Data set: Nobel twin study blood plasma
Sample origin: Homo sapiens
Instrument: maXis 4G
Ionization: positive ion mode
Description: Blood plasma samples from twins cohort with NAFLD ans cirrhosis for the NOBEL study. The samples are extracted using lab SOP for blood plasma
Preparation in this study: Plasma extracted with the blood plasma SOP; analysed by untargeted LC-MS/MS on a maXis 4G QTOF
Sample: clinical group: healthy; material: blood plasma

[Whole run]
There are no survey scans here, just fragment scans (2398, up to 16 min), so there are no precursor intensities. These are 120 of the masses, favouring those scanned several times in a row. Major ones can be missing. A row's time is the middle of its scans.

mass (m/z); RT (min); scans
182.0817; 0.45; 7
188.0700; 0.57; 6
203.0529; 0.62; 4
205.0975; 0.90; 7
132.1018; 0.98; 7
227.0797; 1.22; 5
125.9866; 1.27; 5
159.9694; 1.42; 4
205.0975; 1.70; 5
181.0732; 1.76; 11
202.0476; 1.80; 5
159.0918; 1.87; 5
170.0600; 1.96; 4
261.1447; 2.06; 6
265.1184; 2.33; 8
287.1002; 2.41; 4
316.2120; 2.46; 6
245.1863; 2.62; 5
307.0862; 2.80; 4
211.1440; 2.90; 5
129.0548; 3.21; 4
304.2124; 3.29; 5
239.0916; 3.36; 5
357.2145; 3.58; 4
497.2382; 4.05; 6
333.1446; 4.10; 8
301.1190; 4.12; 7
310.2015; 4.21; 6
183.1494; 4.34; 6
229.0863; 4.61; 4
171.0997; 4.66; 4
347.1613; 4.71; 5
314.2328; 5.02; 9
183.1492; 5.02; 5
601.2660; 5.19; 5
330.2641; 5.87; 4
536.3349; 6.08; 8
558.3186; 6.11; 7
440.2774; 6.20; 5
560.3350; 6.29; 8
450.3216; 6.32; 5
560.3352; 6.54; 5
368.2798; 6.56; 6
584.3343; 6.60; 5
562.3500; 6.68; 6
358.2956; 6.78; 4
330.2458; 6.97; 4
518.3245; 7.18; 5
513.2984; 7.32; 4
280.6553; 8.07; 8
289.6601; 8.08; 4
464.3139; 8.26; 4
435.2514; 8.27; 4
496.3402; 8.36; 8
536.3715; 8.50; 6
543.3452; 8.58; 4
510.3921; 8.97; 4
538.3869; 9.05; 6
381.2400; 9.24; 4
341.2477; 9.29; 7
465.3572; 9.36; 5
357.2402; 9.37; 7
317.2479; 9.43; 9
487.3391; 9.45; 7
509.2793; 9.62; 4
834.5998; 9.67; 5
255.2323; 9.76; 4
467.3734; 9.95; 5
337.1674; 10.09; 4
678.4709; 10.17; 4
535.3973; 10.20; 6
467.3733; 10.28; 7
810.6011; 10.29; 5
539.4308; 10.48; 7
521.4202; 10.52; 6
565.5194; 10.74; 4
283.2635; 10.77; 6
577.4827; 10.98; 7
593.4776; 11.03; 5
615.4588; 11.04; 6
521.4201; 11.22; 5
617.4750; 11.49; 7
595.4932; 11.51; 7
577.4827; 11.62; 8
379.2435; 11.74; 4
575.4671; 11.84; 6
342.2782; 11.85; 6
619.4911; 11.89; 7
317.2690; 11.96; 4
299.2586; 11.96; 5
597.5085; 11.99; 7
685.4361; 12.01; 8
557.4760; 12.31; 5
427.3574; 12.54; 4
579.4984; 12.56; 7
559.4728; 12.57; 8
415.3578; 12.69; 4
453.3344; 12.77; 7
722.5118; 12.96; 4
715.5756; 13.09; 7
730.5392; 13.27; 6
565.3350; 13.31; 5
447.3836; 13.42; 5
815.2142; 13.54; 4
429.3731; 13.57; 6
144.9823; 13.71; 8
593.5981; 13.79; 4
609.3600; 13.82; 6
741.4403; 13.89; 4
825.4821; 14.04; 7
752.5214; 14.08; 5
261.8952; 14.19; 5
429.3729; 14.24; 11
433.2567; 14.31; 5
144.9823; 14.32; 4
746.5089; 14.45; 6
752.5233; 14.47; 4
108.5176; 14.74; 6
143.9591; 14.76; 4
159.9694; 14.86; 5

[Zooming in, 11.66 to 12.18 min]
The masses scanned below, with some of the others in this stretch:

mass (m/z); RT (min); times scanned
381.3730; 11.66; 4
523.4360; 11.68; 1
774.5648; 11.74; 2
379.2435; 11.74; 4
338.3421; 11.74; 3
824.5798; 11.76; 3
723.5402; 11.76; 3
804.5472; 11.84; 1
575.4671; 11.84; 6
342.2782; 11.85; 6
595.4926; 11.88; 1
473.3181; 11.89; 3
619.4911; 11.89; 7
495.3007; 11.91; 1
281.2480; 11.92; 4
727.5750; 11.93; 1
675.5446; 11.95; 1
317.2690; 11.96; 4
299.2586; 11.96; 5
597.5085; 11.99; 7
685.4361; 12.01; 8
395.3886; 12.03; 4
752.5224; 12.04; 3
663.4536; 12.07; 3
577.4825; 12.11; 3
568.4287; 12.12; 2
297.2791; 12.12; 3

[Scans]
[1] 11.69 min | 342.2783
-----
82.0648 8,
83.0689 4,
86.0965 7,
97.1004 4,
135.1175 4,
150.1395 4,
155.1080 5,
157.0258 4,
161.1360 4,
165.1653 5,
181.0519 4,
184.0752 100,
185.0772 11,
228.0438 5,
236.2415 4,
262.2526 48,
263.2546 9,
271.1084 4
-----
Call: Small ions: 86.0965 C5H12N+, 82.0648 C5H8N+. Tentative formulas, best first: C23H36NO+, score 0.36. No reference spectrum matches.

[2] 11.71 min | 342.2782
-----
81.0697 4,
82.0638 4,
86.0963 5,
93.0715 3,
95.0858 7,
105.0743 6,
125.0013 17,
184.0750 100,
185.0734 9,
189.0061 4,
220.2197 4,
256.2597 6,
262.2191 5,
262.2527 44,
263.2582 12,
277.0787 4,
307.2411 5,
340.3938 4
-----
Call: Small ions: 95.0858 C7H11+, 86.0963 C5H12N+. No confident formula. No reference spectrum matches.

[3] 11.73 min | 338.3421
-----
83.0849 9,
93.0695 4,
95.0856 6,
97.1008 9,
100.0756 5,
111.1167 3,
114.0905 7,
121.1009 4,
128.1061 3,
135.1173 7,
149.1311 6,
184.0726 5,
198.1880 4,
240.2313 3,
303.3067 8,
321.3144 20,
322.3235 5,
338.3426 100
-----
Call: Likely formula C22H43NO ([M+H]+, ion C22H44NO+). Confidence 0.95. Likely class: Fatty Acyls.
Assigned peaks:
  m/z 338.3426 C22H44NO+ precursor
  m/z 321.3144 C22H41O+ (loss of NH3)
  m/z 240.2313 C15H30NO+ (loss of C7H14)
  m/z 135.1173 C10H15+
  m/z 128.1061 C7H14NO+
  m/z 121.1009 C9H13+
  m/z 114.0905 C6H12NO+
  m/z 111.1167 C8H15+
  m/z 100.0756 C5H10NO+
  m/z 97.1008 C7H13+
  m/z 95.0856 C7H11+
  m/z 93.0695 C7H9+
  m/z 83.0849 C6H11+

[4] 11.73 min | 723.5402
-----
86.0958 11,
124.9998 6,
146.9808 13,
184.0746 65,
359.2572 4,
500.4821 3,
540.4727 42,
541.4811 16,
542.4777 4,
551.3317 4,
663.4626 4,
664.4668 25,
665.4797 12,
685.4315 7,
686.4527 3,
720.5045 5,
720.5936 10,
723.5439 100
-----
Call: Composition C39H77N2NaO6P+; not identified further. Confidence 0.99. Likely class: Sphingolipids.
Assigned peaks:
  m/z 723.5439 C39H77N2NaO6P+ precursor
  m/z 664.4668 C36H68NNaO6P+ (loss of C3H9N)
  m/z 86.0958 C5H12N+

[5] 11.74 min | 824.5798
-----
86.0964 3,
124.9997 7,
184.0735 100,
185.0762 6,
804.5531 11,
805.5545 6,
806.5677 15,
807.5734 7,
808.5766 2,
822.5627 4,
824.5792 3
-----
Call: Likely the lipid PC 38:5;O (C46H82NO9P, [M+H]+). Confidence 0.89.
Assigned peaks:
  m/z 824.5792 C46H83NO9P+ precursor
  m/z 806.5677 C46H81NO8P+ (loss of H2O)
  m/z 184.0735 C5H15NO4P+
  m/z 124.9997 C2H6O4P+

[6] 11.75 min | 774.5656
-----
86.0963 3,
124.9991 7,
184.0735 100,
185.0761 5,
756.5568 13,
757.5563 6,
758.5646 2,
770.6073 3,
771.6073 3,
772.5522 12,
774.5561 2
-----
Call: Likely formula C42H80NO9P ([M+H]+, ion C42H81NO9P+). Confidence 0.97. Likely class: Glycerophospholipids.
Assigned peaks:
  m/z 756.5568 C42H79NO8P+ (loss of H2O)
  m/z 184.0735 C5H15NO4P+
  m/z 124.9991 C2H6O4P+

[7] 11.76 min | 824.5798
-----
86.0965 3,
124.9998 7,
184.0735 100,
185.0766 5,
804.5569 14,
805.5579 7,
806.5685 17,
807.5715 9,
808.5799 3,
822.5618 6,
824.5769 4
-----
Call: Likely the lipid PC 38:5;O (C46H82NO9P, [M+H]+). Confidence 0.89.
Assigned peaks:
  m/z 824.5769 C46H83NO9P+ precursor
  m/z 806.5685 C46H81NO8P+ (loss of H2O)
  m/z 184.0735 C5H15NO4P+
  m/z 124.9998 C2H6O4P+

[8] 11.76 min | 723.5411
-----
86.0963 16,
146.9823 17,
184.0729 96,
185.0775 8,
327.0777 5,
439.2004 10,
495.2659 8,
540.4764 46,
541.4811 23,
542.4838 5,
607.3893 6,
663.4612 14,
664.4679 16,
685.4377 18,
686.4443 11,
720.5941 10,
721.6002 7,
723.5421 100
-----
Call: Composition C39H77N2NaO6P+; not identified further. Confidence 0.94.
Assigned peaks:
  m/z 723.5421 C39H77N2NaO6P+ precursor
  m/z 664.4679 C36H68NNaO6P+ (loss of C3H9N)
  m/z 146.9823 C2H5NaO4P+
  m/z 86.0963 C5H12N+

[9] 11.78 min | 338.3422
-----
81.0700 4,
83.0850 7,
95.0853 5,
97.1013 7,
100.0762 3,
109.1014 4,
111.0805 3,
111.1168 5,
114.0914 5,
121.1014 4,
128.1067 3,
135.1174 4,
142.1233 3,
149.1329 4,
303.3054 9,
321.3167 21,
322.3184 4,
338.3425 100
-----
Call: [M+H]+ of FA 22:1 amide, C22H43NO; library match, given at the level the spectrum supports. The chain is known only by its carbons and double bonds.
Assigned peaks:
  m/z 338.3425 C22H44NO+ precursor
  m/z 303.3054 C22H39+ (loss of H2O + NH3)
  m/z 149.1329 C11H17+
  m/z 142.1233 C8H16NO+
  m/z 135.1174 C10H15+
  m/z 128.1067 C7H14NO+
  m/z 121.1014 C9H13+
  m/z 114.0914 C6H12NO+
  m/z 111.1168 C8H15+
  m/z 111.0805 C7H11O+
  m/z 109.1014 C8H13+
  m/z 100.0762 C5H10NO+
  m/z 97.1013 C7H13+
  m/z 95.0853 C7H11+
  m/z 83.0850 C6H11+
  m/z 81.0700 C6H9+

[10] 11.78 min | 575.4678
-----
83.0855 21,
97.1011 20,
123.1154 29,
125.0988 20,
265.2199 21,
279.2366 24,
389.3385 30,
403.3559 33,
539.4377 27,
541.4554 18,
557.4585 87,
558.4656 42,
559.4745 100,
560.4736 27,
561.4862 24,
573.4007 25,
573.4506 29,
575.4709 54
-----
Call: Mass differences fit H2O to 557.4585. Tentative formulas, best first: C36H63O5+, score 0.94. Top candidate: [M+H]+ of C36H62O5. Under C36H63O5+: fragments: 557.4585 C36H61O4+, 403.3559 C27H47O2+, 97.1011 C7H13+, 83.0855 C6H11+. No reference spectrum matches.

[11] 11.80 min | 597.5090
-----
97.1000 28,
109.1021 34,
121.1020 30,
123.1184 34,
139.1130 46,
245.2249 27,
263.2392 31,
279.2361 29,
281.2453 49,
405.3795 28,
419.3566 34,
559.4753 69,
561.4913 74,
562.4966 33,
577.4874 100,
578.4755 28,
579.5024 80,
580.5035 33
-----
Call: Composition C36H69O6+; not identified further. A better scan would help confirm this.

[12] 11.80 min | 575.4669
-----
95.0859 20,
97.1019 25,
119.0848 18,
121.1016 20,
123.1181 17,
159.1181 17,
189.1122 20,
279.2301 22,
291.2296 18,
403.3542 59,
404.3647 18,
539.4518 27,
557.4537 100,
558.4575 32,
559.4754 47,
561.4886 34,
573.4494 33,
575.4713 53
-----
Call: Small ions: 121.1016 C9H13+, 95.0859 C7H11+. No confident formula. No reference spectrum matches.

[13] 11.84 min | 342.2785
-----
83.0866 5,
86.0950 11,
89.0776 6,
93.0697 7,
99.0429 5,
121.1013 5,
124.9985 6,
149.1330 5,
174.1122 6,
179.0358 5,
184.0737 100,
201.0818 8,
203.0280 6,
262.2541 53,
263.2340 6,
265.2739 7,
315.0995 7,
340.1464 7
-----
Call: Small ions: 149.1330 C11H17+, 121.1013 C9H13+, 93.0697 C7H9+. No confident formula. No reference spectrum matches.

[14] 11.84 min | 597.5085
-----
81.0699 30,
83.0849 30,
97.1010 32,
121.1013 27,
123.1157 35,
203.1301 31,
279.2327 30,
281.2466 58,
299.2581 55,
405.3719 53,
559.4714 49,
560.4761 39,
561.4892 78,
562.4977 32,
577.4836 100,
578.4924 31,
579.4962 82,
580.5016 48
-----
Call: Best ion formula, uncertain: C36H69O6+.

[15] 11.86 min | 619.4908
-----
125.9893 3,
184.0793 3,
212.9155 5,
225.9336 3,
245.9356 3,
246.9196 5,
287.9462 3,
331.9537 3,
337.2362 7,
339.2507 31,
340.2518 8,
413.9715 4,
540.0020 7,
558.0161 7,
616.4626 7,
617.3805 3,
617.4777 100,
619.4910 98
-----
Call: Best ion formula, uncertain: C36H68NaO6+. A better scan would help confirm this.

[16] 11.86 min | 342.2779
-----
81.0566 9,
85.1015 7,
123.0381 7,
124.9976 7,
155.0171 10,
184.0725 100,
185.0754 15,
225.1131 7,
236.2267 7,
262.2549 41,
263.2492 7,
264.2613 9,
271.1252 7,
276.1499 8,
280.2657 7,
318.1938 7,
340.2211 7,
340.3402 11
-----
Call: Small ions: 85.1015 C6H13+. No confident formula. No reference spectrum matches.

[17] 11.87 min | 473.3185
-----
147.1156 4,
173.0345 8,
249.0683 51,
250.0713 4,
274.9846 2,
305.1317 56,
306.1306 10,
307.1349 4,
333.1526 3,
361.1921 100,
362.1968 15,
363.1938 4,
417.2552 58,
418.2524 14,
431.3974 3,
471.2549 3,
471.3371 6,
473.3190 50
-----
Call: Likely formula C29H45O3P ([M+H]+, ion C29H46O3P+). Confidence 0.92.
Structure candidates for C29H45O3P [M+H]+, most likely first:
  CC(C)(C)c1ccc(OP(C)(=O)Oc2ccc(C(C)(C)C)cc2C(C)(C)C)c(C(C)(C)C)c1 0.25
  bis(2,4-ditert-butylphenyl) methyl phosphite, COP(Oc1ccc(C(C)(C)C)cc1C(C)(C)C)Oc1ccc(C(C)(C)C)cc1C(C)(C)C 0.14
  Cc1cc(C(C)(C)C)c(OP(O)Oc2ccc(C(C)(C)C)cc2C(C)(C)C)c(C(C)(C)C)c1 0.11
  other 0.50
Assigned peaks:
  m/z 473.3190 C29H46O3P+ precursor
  m/z 417.2552 C25H38O3P+ (loss of C4H8)
  m/z 361.1921 C21H30O3P+
  m/z 249.0683 C13H14O3P+

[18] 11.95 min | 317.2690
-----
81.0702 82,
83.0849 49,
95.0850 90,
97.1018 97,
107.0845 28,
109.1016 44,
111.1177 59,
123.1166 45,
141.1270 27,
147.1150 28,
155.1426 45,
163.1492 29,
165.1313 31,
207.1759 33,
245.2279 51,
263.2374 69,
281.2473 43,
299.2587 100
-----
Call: Composition C18H37O4+; not identified further. Confidence 1.00. Likely class: Fatty Acyls.
Assigned peaks:
  m/z 299.2587 C18H35O3+ (loss of H2O)
  m/z 281.2473 C18H33O2+ (loss of 2 H2O)
  m/z 263.2374 C18H31O+ (loss of 3 H2O)
  m/z 163.1492 C12H19+
  m/z 155.1426 C10H19O+
  m/z 141.1270 C9H17O+
  m/z 123.1166 C9H15+
  m/z 111.1177 C8H15+
  m/z 109.1016 C8H13+
  m/z 97.1018 C7H13+
  m/z 95.0850 C7H11+
  m/z 83.0849 C6H11+
  m/z 81.0702 C6H9+

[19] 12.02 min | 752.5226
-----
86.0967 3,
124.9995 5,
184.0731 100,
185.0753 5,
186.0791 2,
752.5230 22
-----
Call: [M+H]+ of PC 34:5, C42H74NO8P (rule-based lipid annotation).
Assigned peaks:
  m/z 752.5230 C42H75NO8P+ precursor
  m/z 184.0731 C5H15NO4P+
  m/z 124.9995 C2H6O4P+

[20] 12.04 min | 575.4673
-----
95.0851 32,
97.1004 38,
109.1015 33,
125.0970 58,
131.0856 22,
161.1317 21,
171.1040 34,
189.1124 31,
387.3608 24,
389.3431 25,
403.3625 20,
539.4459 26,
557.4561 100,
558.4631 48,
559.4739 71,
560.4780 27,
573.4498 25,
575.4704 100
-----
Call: Composition C36H63O5+; not identified further. Confidence 0.92.
Assigned peaks:
  m/z 575.4704 C36H63O5+ precursor
  m/z 558.4631 C36H62O4+•
  m/z 557.4561 C36H61O4+ (loss of H2O)
  m/z 539.4459 C36H59O3+ (loss of 2 H2O)
  m/z 389.3431 C26H45O2+
  m/z 189.1124 C9H17O4+
  m/z 161.1317 C12H17+
  m/z 131.0856 C10H11+
  m/z 125.0970 C8H13O+
  m/z 109.1015 C8H13+
  m/z 97.1004 C7H13+
  m/z 95.0851 C7H11+

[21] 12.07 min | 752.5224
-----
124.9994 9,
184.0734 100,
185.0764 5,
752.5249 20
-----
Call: Lipid: PC 34:5 (C42H74NO8P, [M+H]+). Sum composition; the individual chains are not resolved.
Assigned peaks:
  m/z 752.5249 C42H75NO8P+ precursor
  m/z 184.0734 C5H15NO4P+
  m/z 124.9994 C2H6O4P+

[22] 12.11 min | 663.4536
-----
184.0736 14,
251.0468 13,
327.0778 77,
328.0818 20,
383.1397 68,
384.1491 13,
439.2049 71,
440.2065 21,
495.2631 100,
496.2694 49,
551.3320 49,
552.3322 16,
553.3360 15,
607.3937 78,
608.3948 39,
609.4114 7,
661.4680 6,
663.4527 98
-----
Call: Composition C42H64O4P+; not identified further. A better scan would help confirm this.

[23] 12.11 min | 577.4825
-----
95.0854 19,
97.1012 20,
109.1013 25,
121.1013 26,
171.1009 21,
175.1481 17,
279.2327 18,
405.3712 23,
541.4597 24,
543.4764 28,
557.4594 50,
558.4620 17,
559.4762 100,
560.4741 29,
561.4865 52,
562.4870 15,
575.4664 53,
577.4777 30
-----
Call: Best ion formula, uncertain: C36H65O5+.

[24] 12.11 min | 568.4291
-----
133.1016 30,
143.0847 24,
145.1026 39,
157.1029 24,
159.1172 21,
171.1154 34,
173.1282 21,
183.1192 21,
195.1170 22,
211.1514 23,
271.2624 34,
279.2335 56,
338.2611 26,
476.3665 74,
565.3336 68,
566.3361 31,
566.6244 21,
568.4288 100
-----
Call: Small ions: 159.1172 C12H15+, 133.1016 C10H13+. No confident formula. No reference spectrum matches.

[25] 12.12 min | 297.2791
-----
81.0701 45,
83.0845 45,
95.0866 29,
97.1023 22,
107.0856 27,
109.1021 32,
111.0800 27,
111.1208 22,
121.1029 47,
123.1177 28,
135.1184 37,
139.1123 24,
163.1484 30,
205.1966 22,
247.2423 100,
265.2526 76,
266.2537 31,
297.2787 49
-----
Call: Composition C19H37O2+; not identified further. A better scan would help confirm this. Confidence 0.97.
Assigned peaks:
  m/z 297.2787 C19H37O2+ precursor
  m/z 265.2526 C18H33O+ (loss of CH4O)
  m/z 247.2423 C18H31+
  m/z 163.1484 C12H19+
  m/z 139.1123 C9H15O+
  m/z 123.1177 C9H15+
  m/z 111.0800 C7H11O+
  m/z 109.1021 C8H13+
  m/z 107.0856 C8H11+
  m/z 81.0701 C6H9+

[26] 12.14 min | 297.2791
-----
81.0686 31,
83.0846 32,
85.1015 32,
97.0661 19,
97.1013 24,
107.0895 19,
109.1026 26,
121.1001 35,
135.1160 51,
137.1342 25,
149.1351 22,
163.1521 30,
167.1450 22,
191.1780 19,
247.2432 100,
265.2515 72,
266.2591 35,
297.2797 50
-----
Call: Composition C19H37O2+; not identified further. A better scan would help confirm this.

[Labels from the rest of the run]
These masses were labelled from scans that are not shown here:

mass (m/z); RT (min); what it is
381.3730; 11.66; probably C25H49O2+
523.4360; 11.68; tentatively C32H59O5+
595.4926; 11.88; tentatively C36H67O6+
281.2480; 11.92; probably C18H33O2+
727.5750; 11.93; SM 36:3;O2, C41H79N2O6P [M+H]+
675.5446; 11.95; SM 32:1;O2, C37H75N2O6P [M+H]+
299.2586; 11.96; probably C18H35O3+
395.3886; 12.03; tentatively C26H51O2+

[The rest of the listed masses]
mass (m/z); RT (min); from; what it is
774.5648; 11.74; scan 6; probably C42H80NO9P [M+H]+
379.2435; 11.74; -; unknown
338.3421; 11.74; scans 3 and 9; putatively FA 22:1 amide, C22H43NO [M+H]+, usually a lab contaminant
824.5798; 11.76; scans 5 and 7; likely PC 38:5;O, C46H82NO9P [M+H]+
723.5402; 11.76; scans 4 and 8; C39H77N2NaO6P+
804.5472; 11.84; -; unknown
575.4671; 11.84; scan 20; C36H63O5+
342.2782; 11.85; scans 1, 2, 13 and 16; unknown
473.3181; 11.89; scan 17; probably C29H45O3P [M+H]+
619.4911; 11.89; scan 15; tentatively C36H68NaO6+
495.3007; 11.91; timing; probably [M+Na]+ of the molecule that gives 473.3181 (C29H45O3P)
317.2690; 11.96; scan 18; C18H37O4+
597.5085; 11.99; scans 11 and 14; probably C36H69O6+
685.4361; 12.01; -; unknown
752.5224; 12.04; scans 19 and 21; PC 34:5, C42H74NO8P [M+H]+
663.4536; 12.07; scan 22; probably C42H64O4P+
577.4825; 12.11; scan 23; tentatively C36H65O5+
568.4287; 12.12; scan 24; unknown
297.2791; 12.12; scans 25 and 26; probably C19H37O2+

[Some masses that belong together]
- At 11.89 min, 2 masses probably come from one molecule, C29H45O3P: 473.3181 [M+H]+ and 495.3007 [M+Na]+.